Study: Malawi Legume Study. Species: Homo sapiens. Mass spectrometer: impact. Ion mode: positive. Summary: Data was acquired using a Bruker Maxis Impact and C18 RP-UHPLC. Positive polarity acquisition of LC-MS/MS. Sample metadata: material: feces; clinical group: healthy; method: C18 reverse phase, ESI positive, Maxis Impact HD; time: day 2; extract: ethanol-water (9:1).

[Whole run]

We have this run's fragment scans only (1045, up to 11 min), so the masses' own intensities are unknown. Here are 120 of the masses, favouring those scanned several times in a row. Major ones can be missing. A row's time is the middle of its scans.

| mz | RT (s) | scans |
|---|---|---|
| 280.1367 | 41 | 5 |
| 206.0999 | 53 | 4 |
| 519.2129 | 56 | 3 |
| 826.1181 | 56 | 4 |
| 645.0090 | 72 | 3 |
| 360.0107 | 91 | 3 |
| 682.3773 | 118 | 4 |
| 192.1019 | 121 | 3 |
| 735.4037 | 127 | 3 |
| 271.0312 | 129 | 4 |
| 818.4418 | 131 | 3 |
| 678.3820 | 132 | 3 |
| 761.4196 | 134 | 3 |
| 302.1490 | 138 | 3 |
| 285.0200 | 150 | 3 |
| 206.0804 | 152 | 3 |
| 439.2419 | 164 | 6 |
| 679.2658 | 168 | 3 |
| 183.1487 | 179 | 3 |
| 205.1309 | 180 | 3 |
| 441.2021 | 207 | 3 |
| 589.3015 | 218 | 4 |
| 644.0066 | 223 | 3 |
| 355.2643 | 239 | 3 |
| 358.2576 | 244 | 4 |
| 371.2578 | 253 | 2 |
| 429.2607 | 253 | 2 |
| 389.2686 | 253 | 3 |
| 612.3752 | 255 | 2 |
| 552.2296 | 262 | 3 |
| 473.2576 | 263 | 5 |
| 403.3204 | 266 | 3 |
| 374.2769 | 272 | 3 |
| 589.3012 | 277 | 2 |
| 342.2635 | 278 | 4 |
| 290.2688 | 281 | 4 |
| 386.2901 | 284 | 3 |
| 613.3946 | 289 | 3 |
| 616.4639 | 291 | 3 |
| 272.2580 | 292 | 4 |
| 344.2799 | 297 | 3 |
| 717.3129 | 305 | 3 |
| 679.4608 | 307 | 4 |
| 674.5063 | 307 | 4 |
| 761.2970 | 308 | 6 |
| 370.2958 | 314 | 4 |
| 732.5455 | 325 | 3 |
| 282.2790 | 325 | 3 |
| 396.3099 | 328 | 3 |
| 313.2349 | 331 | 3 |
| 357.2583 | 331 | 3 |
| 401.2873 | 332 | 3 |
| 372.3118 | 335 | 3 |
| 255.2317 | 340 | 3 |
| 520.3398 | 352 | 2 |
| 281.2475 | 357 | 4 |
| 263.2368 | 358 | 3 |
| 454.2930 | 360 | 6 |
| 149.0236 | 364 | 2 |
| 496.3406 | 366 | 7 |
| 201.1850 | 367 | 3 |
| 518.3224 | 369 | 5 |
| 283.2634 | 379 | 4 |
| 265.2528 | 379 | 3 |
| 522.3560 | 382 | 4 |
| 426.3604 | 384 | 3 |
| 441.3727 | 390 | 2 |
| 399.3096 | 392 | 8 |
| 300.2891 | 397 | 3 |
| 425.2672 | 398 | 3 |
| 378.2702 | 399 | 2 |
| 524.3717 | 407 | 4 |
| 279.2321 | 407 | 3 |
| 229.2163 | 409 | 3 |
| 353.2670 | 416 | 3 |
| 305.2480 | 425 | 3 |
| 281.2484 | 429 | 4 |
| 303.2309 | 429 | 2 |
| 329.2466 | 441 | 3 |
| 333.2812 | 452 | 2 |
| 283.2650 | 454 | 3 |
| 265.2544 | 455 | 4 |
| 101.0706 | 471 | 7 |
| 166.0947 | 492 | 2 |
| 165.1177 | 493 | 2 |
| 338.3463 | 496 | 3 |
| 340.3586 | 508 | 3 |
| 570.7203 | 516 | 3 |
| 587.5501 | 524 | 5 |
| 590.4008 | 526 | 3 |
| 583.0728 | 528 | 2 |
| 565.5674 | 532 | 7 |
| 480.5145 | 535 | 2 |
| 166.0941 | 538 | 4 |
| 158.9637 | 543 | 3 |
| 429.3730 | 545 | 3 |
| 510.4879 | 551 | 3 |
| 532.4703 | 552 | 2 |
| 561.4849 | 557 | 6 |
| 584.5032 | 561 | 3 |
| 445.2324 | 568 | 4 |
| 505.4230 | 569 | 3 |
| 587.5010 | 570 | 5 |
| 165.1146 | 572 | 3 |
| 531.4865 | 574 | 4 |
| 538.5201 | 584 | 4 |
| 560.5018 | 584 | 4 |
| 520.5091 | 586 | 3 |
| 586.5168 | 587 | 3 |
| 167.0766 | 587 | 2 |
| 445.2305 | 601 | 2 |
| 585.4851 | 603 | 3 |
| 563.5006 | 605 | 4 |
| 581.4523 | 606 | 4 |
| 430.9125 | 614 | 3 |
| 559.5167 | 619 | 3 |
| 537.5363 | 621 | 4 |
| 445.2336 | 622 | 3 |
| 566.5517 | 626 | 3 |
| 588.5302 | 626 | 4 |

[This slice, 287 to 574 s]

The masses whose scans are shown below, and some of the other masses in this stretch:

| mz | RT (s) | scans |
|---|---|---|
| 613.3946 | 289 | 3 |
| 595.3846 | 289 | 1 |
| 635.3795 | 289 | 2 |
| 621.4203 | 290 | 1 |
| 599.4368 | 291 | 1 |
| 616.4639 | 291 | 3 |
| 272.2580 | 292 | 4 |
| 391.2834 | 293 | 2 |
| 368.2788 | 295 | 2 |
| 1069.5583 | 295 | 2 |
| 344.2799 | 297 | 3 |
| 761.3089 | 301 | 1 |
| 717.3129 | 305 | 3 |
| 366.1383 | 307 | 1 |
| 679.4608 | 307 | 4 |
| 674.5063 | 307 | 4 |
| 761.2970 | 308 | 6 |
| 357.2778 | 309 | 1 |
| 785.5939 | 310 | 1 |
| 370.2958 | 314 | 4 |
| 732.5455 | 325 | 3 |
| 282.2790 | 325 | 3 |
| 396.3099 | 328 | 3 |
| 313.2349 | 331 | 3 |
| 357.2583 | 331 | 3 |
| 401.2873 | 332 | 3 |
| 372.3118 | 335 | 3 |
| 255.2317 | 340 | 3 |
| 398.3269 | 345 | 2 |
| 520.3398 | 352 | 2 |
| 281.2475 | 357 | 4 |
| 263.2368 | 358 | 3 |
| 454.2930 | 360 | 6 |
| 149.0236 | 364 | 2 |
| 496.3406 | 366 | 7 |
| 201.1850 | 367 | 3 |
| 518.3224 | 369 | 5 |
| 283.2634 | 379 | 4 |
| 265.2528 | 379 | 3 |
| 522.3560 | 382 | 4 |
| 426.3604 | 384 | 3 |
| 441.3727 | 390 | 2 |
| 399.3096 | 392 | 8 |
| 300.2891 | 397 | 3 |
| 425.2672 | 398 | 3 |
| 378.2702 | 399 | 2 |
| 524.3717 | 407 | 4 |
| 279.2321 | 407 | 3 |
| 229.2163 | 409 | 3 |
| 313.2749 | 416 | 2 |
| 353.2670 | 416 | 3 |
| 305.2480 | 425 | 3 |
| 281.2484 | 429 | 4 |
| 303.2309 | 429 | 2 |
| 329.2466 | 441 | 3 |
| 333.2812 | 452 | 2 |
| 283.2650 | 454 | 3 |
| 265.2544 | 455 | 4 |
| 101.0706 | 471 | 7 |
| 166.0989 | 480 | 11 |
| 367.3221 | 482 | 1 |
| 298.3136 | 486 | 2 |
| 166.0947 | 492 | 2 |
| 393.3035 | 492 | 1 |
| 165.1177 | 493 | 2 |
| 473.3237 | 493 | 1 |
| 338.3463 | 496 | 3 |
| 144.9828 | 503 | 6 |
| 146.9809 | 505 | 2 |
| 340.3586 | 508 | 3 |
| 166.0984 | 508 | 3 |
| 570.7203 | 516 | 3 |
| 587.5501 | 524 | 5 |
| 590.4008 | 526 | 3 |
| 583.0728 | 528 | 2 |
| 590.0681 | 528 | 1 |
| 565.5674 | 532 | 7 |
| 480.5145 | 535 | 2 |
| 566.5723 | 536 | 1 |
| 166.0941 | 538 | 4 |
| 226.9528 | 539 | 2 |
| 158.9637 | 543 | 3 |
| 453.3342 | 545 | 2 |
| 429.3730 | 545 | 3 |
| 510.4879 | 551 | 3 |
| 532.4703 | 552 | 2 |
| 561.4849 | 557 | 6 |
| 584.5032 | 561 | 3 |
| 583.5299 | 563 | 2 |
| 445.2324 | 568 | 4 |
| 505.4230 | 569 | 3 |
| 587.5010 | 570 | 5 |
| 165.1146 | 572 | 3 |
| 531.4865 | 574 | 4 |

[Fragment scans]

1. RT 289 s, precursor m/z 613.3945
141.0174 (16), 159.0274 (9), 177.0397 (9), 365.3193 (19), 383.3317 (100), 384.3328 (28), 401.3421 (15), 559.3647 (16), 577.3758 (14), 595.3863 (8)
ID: [M+H]+ of C33H56O10; a weak lead is cholestane-3,7,12,25-tetrol-3-glucuronide, CC(CCCC(C)(C)O)C1CCC2C3C(O)CC4CC(OC5OC(C(=O)O)C(O)C(O)C5O)CCC4(C)C3CC(O)C12C or something close to it.
Ranked candidates for C33H56O10 [M+H]+: cholestane-3,7,12,25-tetrol-3-glucuronide, CC(CCCC(C)(C)O)C1CCC2C3C(O)CC4CC(OC5OC(C(=O)O)C(O)C(O)C5O)CCC4(C)C3CC(O)C12C 0.20 | something else 0.80
Peak formulas, by exact mass: 141.0174 C6H5O4+ | 177.0397 C6H9O6+ | 383.3317 C27H43O+ | 401.3421 C27H45O2+ | 559.3647 C33H51O7+ loss of 3 H2O | 577.3758 C33H53O8+ loss of 2 H2O | 595.3863 C33H55O9+ loss of H2O

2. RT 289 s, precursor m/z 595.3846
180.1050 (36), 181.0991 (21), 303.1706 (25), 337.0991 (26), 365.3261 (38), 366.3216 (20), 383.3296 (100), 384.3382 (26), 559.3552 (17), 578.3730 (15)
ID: The ion is C33H55O9+. A better scan would help confirm this. Much of the strong signal is not assigned to this ion.

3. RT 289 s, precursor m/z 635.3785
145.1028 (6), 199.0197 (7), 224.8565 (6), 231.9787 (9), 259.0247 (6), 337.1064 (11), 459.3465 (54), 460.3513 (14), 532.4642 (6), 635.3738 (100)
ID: Elutes with scan 1, and the two masses fit one molecule, C33H56O10, as [M+H]+ there and [M+Na]+ here. So this ion is probably C33H56NaO10+.

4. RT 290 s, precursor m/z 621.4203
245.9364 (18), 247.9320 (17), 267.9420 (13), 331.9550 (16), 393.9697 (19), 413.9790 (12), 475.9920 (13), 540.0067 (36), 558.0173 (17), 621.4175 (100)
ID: The ion is C30H62NaO11+. Another ion of the same compound would help confirm this. Much of the strong signal is not assigned to this ion.

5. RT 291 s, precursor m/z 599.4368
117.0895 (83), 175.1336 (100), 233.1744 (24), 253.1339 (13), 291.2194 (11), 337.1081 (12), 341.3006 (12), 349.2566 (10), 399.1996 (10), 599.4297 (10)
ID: Tentatively PPG (10), CC(O)COC(C)COC(C)COC(C)COC(C)COC(C)COC(C)COC(C)COC(C)COC(C)CO (C30H62O11, [M+H]+).

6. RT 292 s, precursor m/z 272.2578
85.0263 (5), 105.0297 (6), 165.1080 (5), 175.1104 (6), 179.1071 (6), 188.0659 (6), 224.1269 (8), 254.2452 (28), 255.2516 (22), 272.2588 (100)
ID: Ion formula probably C16H34NO2+.

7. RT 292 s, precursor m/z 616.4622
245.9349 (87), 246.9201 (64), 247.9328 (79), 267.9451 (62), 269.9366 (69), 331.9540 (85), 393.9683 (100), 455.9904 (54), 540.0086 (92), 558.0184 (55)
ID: Comes out with scan 5, and together they fit one molecule, C30H62O11, as [M+H]+ there and [M+NH4]+ here. So this ion is probably C30H66NO11+.

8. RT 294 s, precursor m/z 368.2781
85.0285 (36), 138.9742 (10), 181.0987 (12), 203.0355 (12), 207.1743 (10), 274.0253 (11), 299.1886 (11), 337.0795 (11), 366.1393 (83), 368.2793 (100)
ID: Ion formula probably C21H38NO4+. A better scan would help confirm this.

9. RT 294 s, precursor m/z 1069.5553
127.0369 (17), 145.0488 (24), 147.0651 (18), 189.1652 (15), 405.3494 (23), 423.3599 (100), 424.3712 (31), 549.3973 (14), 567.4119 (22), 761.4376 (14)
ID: [M+H]+ of C54H84O21; a weak lead is Soyasaponin bg, CC1=C(O)C(=O)CC(OC2CC(C)(C)CC3C4=CCC5C6(C)CCC(OC7OC(C(=O)O)C(O)C(O)C7OC7OC(CO)C(O)C(O)C7OC7OC(C)C(O)C(O)C7O)C(C)(CO)C6CCC5(C)C4(C)CCC23C)O1 or something close to it.
Peak formulas, by exact mass: 145.0488 C6H9O4+ | 147.0651 C6H11O4+ | 189.1652 C14H21+ | 405.3494 C30H45+ | 423.3599 C30H47O+ | 761.4376 C38H65O15+

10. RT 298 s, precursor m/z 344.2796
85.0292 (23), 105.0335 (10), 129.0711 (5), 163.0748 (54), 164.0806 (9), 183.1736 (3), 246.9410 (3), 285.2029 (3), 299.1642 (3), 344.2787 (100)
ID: Ion formula probably C19H38NO4+.
Peak formulas, by exact mass: 85.0292 C4H5O2+ | 105.0335 C7H5O+ | 129.0711 C10H9+ | 163.0748 C10H11O2+ | 183.1736 C12H23O+ loss of C7H15NO3 | 344.2787 precursor

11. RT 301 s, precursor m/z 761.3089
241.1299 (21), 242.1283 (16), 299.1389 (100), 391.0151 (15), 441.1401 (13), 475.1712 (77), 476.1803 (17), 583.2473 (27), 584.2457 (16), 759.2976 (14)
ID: Ion formula probably C39H45N4O12+. A better scan would help confirm this.
Ranked candidates for C39H44N4O12 [M+H]+: Bilirubin glucuronide, C=CC1=C(C)C(=Cc2[nH]c(Cc3[nH]c(C=C4NC(=O)C(C)=C4C=C)c(C)c3CCC(=O)O)c(CCC(=O)OC3OC(C(=O)O)C(O)C(O)C3O)c2C)NC1=O 0.14 | mono(glucosyluronic acid)bilirubin, C=CC1=C(C)C(=Cc2[nH]c(Cc3[nH]c(C=C4NC(=O)C(C)=C4C=C)c(C)c3CCC(=O)OC3OC(C(=O)O)C(O)C(O)C3O)c(CCC(=O)O)c2C)NC1=O 0.10 | C=CC1=C(C)C(=Cc2[nH]c(Cc3[nH]c(C=C4NC(=O)C(C)=C4C=C)c(C)c3CCC(=O)O)c(CCC(=O)OC3C(O)OC(C(=O)O)C(O)C3O)c2C)NC1=O 0.04 | C=CC1=C(C)C(=CC2=NC(Cc3[nH]c(C=C4NC(=O)C(C)=C4C=C)c(C)c3CCC(=O)OC3OC(C(=O)O)C(O)C(O)C3O)C(CCC(=O)O)=C2C)NC1=O 0.03 | something else 0.69
Peak formulas, by exact mass: 242.1283 C14H16N3O+ | 299.1389 C17H19N2O3+

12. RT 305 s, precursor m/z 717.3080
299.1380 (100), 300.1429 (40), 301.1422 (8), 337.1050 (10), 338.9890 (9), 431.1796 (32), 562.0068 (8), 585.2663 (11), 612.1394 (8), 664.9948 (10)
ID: Ion formula probably C38H45N4O10+. A better scan would help confirm this.
Ranked candidates for C38H44N4O10 [M+H]+: C=CC1=C(C)C(=Cc2[nH]c(Cc3[nH]c(C=C4NC(=O)C(C)=C4C=C)c(C)c3CCC(=O)O)c(CCC(=O)OC3OCC(O)C(O)C3O)c2C)NC1=O 0.21 | something else 0.79
Peak formulas, by exact mass: 299.1380 C17H19N2O3+ | 585.2663 C32H41O10+ loss of C6H4N4

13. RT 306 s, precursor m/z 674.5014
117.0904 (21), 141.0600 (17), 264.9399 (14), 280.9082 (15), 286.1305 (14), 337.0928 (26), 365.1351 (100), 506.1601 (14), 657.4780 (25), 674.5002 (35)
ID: Ion formula probably C33H72NO12+. A better scan would help confirm this.

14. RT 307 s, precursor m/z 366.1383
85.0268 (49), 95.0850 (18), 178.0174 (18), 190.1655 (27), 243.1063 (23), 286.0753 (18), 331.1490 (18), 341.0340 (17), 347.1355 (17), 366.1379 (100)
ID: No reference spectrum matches. No confident formula.

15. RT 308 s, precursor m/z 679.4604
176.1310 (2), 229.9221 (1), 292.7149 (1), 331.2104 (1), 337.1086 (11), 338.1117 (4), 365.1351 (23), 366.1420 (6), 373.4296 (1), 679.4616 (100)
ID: Ion formula probably C33H68NaO12+. Another ion of the same compound would help confirm this.

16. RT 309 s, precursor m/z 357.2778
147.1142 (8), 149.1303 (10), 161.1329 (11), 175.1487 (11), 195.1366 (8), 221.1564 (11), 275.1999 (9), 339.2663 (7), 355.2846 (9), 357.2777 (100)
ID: Ion formula probably C24H37O2+.

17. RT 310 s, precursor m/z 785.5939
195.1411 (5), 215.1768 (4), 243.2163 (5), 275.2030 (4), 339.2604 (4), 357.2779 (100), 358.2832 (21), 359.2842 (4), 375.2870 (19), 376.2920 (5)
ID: The ion is C48H81O8+. A better scan would help confirm this.
Ranked candidates for C24H40O4 [2M+H]+: ChenoDeoxyCholic acid, CC(CCC(=O)O)C1CCC2C3C(O)CC4CC(O)CCC4(C)C3CCC12C 0.18 | Deoxycholic acid, CC(CCC(=O)O)C1CCC2C3CCC4CC(O)CCC4(C)C3CC(O)C12C 0.07 | CC(CCC(=O)O)C1CCC2C3CCC4CC(O)CCC4(C)C3C(O)CC12C 0.06 | Hyodeoxycholic acid, CC(CCC(=O)O)C1CCC2C3CC(O)C4CC(O)CCC4(C)C3CCC12C 0.05 | 1beta,3alpha-Dihydroxy-5beta-cholan-24-oic Acid, CC(CCC(=O)O)C1CCC2C3CCC4CC(O)CC(O)C4(C)C3CCC12C 0.04 | something else 0.60
Peak formulas, by exact mass: 357.2779 C24H37O2+ | 375.2870 C24H39O3+

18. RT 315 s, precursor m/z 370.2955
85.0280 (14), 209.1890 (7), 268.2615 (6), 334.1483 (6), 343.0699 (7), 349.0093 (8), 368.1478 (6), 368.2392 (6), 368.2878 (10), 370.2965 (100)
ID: Ion formula probably C21H40NO4+.

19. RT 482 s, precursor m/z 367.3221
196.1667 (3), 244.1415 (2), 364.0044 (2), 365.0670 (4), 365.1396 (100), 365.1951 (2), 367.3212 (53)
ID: Ion formula probably C23H43O3+. A better scan would help confirm this. Much of the strong signal is not assigned to this ion.

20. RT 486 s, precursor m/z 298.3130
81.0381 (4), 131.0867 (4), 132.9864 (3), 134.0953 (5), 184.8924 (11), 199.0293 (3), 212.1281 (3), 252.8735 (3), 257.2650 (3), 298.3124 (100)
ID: Ion formula probably C19H40NO+. A better scan would help confirm this.

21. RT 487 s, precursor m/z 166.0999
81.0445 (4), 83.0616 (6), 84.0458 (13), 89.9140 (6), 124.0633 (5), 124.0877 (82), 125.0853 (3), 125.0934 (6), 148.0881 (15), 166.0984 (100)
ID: C8H12N3O+; most likely C8H11N3O as [M+H]+. No structure assigned.
Ranked candidates for C8H11N3O [M+H]+: N-(2,4-diaminophenyl)acetamide, CC(=O)Nc1ccc(N)cc1N 0.06 | CC(=O)Nc1ccc(C)c(N)n1 (in silico) 0.05 | CC(=O)Nc1nc(N)ccc1C (in silico) 0.04 | CC(=O)Nc1cc(C)cc(N)n1 (in silico) 0.04 | something else 0.81
Peak formulas, by exact mass: 81.0445 C4H5N2+ loss of C4H7NO | 83.0616 C4H7N2+ loss of C4H5NO | 124.0877 C6H10N3+ loss of C2H2O | 148.0881 C8H10N3+ loss of H2O | 166.0984 precursor

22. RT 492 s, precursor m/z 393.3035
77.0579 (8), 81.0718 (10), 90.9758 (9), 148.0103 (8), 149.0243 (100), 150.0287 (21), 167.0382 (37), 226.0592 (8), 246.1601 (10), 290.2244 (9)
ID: Ion formula probably C24H41O4+. A better scan would help confirm this.
Peak formulas, by exact mass: 149.0243 C8H5O3+

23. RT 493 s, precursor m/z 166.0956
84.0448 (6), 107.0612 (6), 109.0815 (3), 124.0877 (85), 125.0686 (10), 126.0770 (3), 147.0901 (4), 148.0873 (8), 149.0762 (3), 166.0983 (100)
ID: C8H12N3O+; most likely C8H11N3O as [M+H]+. No structure assigned.
Ranked candidates for C8H11N3O [M+H]+: CC(=O)Nc1ccc(C)c(N)n1 (in silico) 0.08 | CC(=O)Nc1cc(C)cc(N)n1 (in silico) 0.04 | CC(=O)Nc1nc(N)ccc1C (in silico) 0.03 | something else 0.85
Peak formulas, by exact mass: 84.0448 C4H6NO+ loss of C4H6N2 | 107.0612 C6H7N2+ loss of C2H5NO | 124.0877 C6H10N3+ loss of C2H2O | 148.0873 C8H10N3+ loss of H2O | 166.0983 precursor

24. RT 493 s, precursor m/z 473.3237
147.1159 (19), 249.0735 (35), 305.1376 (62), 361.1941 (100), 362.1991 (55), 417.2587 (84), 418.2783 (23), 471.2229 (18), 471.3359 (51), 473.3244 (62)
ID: Ion formula probably C29H45O5+. A better scan would help confirm this. Much of the strong signal is not assigned to this ion.

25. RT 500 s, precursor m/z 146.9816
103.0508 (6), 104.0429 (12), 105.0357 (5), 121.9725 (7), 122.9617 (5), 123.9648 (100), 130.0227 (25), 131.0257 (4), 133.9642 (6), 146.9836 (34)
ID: Likely inorganic or metal-containing ion.

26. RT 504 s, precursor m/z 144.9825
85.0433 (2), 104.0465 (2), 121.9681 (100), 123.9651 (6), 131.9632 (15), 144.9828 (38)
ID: Likely inorganic or metal-containing ion.

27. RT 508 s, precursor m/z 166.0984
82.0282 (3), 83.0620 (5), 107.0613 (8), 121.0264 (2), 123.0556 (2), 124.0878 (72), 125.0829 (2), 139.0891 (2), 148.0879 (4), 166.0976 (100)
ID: C8H12N3O+; most likely C8H11N3O as [M+H]+. No structure assigned.
Ranked candidates for C8H11N3O [M+H]+: N-(2,4-diaminophenyl)acetamide, CC(=O)Nc1ccc(N)cc1N 0.06 | CC(=O)Nc1ccc(C)c(N)n1 (in silico) 0.05 | CC(=O)Nc1nc(N)ccc1C (in silico) 0.04 | CC(=O)Nc1cc(C)cc(N)n1 (in silico) 0.04 | something else 0.81
Peak formulas, by exact mass: 107.0613 C6H7N2+ loss of C2H5NO | 124.0878 C6H10N3+ loss of C2H2O | 148.0879 C8H10N3+ loss of H2O | 166.0976 precursor

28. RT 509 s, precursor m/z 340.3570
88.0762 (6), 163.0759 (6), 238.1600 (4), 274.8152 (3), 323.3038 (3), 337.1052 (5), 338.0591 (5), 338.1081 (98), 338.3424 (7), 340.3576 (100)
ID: Ion formula probably C22H46NO+. A better scan would help confirm this.

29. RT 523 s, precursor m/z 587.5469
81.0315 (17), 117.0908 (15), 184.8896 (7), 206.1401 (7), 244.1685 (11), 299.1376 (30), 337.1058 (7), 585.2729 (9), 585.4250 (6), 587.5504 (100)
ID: Ion formula probably C36H72N2NaO2+. Another ion of the same compound would help confirm this.

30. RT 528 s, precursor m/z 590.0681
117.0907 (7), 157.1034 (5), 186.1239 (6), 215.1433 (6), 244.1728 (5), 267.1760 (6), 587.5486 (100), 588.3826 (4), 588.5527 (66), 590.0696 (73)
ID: Likely inorganic or metal-containing ion. A better scan would help confirm this.

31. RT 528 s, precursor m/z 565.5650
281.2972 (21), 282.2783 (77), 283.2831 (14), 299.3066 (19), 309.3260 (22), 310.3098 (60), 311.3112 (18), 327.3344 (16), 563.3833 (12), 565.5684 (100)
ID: Likely N-[2-(hexadecanoylamino)ethyl]octadecanamide, CCCCCCCCCCCCCCCCCC(=O)NCCNC(=O)CCCCCCCCCCCCCCC or a close isomer (C36H72N2O2, [M+H]+). A better scan would help confirm this.
Peak formulas, by exact mass: 281.2972 C18H37N2+ | 282.2783 C18H36NO+ | 299.3066 C18H39N2O+ | 309.3260 C20H41N2+ | 310.3098 C20H40NO+ | 565.5684 precursor

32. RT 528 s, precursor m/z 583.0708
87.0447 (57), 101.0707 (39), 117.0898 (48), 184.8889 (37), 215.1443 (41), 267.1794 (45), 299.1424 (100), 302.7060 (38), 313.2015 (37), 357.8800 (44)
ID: Likely inorganic or metal-containing ion. A better scan would help confirm this.

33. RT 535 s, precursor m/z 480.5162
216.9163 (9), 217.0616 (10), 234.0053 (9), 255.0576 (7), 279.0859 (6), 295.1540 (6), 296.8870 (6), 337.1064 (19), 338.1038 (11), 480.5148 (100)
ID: Ion formula probably C32H66NO+. A better scan would help confirm this.

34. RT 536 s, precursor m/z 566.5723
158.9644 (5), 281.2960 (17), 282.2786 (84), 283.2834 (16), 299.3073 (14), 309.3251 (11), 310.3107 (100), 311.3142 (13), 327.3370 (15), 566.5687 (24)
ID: [M+H]+ of C36H72N2O2; a weak lead is N-[2-(hexadecanoylamino)ethyl]octadecanamide, CCCCCCCCCCCCCCCCCC(=O)NCCNC(=O)CCCCCCCCCCCCCCC or something close to it. The selected precursor is its M+1 isotope peak.

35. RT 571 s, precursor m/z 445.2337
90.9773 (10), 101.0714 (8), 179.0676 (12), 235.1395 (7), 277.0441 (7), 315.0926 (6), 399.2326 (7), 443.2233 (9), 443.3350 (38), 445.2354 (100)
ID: Ion formula probably C20H39NaO7P+. This spectrum alone may not be enough to confirm it.

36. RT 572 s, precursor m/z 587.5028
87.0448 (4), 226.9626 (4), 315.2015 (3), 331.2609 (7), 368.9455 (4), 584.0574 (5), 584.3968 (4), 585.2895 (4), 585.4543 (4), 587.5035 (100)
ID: Ion formula probably C36H68NaO4+. A better scan would help confirm this.

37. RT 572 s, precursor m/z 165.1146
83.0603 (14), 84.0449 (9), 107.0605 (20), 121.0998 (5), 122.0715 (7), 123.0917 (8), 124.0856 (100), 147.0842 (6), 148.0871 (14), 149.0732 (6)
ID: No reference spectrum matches. No confident formula. Precursor loses NH3 to 148.0871. By mass alone: 123.0917 C7H11N2+, 83.0603 C4H7N2+.

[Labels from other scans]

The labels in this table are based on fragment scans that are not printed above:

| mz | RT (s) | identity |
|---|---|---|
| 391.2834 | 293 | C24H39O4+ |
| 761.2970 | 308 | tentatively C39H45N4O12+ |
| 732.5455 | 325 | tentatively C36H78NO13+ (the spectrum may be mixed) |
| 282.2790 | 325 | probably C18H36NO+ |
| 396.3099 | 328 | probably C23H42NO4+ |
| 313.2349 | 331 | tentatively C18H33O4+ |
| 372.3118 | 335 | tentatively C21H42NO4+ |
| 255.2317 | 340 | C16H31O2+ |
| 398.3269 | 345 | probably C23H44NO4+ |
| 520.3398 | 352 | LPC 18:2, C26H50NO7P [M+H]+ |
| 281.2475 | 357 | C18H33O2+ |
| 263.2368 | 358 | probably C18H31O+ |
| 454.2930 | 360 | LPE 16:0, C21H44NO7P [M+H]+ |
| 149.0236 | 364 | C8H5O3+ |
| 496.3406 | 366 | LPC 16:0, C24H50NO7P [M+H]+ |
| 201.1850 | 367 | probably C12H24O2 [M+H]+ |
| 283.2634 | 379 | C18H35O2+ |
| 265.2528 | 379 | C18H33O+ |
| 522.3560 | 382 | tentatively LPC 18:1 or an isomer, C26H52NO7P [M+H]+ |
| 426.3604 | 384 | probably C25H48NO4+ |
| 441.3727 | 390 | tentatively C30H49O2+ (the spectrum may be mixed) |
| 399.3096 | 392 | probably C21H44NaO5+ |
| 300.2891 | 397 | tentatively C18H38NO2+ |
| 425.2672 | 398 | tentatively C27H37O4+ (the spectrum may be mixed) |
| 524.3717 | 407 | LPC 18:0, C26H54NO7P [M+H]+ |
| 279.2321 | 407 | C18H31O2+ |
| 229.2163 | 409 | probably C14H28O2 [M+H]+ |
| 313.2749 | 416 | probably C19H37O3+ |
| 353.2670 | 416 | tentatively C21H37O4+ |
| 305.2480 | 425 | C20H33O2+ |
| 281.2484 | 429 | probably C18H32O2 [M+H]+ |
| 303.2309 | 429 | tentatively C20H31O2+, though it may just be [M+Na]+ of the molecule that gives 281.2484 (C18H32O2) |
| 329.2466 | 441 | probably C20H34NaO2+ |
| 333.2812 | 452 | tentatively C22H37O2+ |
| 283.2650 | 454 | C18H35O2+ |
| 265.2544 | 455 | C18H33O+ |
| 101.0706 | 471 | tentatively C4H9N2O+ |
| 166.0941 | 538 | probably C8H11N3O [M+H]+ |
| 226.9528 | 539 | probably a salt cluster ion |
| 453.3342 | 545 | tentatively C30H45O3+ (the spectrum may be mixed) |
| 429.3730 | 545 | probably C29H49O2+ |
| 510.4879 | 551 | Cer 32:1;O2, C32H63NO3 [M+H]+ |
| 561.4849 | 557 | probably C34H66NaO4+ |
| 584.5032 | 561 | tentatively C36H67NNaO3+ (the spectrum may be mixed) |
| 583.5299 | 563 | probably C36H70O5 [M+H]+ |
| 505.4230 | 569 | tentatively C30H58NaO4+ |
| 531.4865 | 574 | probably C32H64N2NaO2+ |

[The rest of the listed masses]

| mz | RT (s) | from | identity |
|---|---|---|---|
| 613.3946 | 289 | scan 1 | tentatively cholestane-3,7,12,25-tetrol-3-glucuronide or an isomer, C33H56O10 [M+H]+ |
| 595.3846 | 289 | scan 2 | probably C33H55O9+ (the spectrum may be mixed) |
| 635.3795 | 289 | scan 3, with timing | probably [M+Na]+ of the molecule that gives 613.3946 (tentatively cholestane-3,7,12,25-tetrol-3-glucuronide or an isomer) |
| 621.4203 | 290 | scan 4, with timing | probably [M+Na]+ of the molecule that gives 599.4368 (tentatively PPG (10)), usually a lab contaminant |
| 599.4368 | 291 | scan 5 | tentatively PPG (10), C30H62O11 [M+H]+, usually a lab contaminant |
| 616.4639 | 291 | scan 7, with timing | probably [M+NH4]+ of the molecule that gives 599.4368 (tentatively PPG (10)), usually a lab contaminant |
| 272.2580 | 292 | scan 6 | tentatively C16H34NO2+ |
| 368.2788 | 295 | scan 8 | tentatively C21H38NO4+ |
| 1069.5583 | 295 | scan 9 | tentatively Soyasaponin bg or an isomer, C54H84O21 [M+H]+ |
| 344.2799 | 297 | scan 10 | tentatively C19H38NO4+ |
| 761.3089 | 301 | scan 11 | tentatively C39H45N4O12+ |
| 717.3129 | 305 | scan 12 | tentatively C38H45N4O10+ |
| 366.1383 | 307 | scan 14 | unknown |
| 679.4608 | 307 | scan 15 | tentatively C33H68NaO12+ |
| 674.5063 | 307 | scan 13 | tentatively C33H72NO12+ |
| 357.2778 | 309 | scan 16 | tentatively C24H37O2+ |
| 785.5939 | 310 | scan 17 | probably C48H81O8+ |
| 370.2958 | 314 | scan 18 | tentatively C21H40NO4+ |
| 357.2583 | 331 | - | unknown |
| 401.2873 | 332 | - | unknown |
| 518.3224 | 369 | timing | probably [M+Na]+ of the molecule that gives 496.3406 (LPC 16:0) |
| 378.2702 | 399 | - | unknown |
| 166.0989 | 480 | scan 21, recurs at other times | probably C8H11N3O [M+H]+ (perhaps background, or a peak's tail) |
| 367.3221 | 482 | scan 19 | tentatively C23H43O3+ (the spectrum may be mixed) |
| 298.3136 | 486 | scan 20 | tentatively C19H40NO+ |
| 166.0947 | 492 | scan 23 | probably C8H11N3O [M+H]+ |
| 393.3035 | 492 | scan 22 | tentatively C24H41O4+ |
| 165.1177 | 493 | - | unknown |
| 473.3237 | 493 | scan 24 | tentatively C29H45O5+ (the spectrum may be mixed) |
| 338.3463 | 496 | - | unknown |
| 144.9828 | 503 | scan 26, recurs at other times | probably an inorganic or metal-containing ion (perhaps background, or a peak's tail) |
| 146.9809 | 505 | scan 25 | probably an inorganic or metal-containing ion |
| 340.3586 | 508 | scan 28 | tentatively C22H46NO+ |
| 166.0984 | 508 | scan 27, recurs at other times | probably C8H11N3O [M+H]+ (perhaps background, or a peak's tail) |
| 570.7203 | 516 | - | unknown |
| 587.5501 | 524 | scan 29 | tentatively C36H72N2NaO2+ |
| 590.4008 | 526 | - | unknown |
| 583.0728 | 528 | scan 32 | probably an inorganic or metal-containing ion |
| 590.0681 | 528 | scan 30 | probably an inorganic or metal-containing ion |
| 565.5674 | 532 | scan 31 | likely N-[2-(hexadecanoylamino)ethyl]octadecanamide or an isomer, C36H72N2O2 [M+H]+, usually a lab contaminant |
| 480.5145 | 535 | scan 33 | tentatively C32H66NO+ |
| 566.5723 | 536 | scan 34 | perhaps an isotope peak of C36H73N2O2+ |
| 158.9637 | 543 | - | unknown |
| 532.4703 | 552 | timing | probably [M+Na]+ of the molecule that gives 510.4879 (Cer 32:1;O2) |
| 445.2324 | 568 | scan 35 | tentatively C20H39NaO7P+ |
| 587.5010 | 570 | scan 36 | tentatively C36H68NaO4+ |
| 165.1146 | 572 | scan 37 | unknown |

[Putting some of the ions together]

- At 289 s, 2 masses probably come from one molecule, tentatively cholestane-3,7,12,25-tetrol-3-glucuronide or an isomer (C33H56O10): 613.3946 [M+H]+ and 635.3795 [M+Na]+.
- At 291 s, 3 masses probably come from one molecule, tentatively PPG (10) (C30H62O11), usually a lab contaminant: 599.4368 [M+H]+, 621.4203 [M+Na]+ and 616.4639 [M+NH4]+.
- At 366 s, 2 masses probably come from one molecule, LPC 16:0 (C24H50NO7P): 496.3406 [M+H]+ and 518.3224 [M+Na]+.
- At 551 s, 2 masses probably come from one molecule, Cer 32:1;O2 (C32H63NO3): 510.4879 [M+H]+ and 532.4703 [M+Na]+.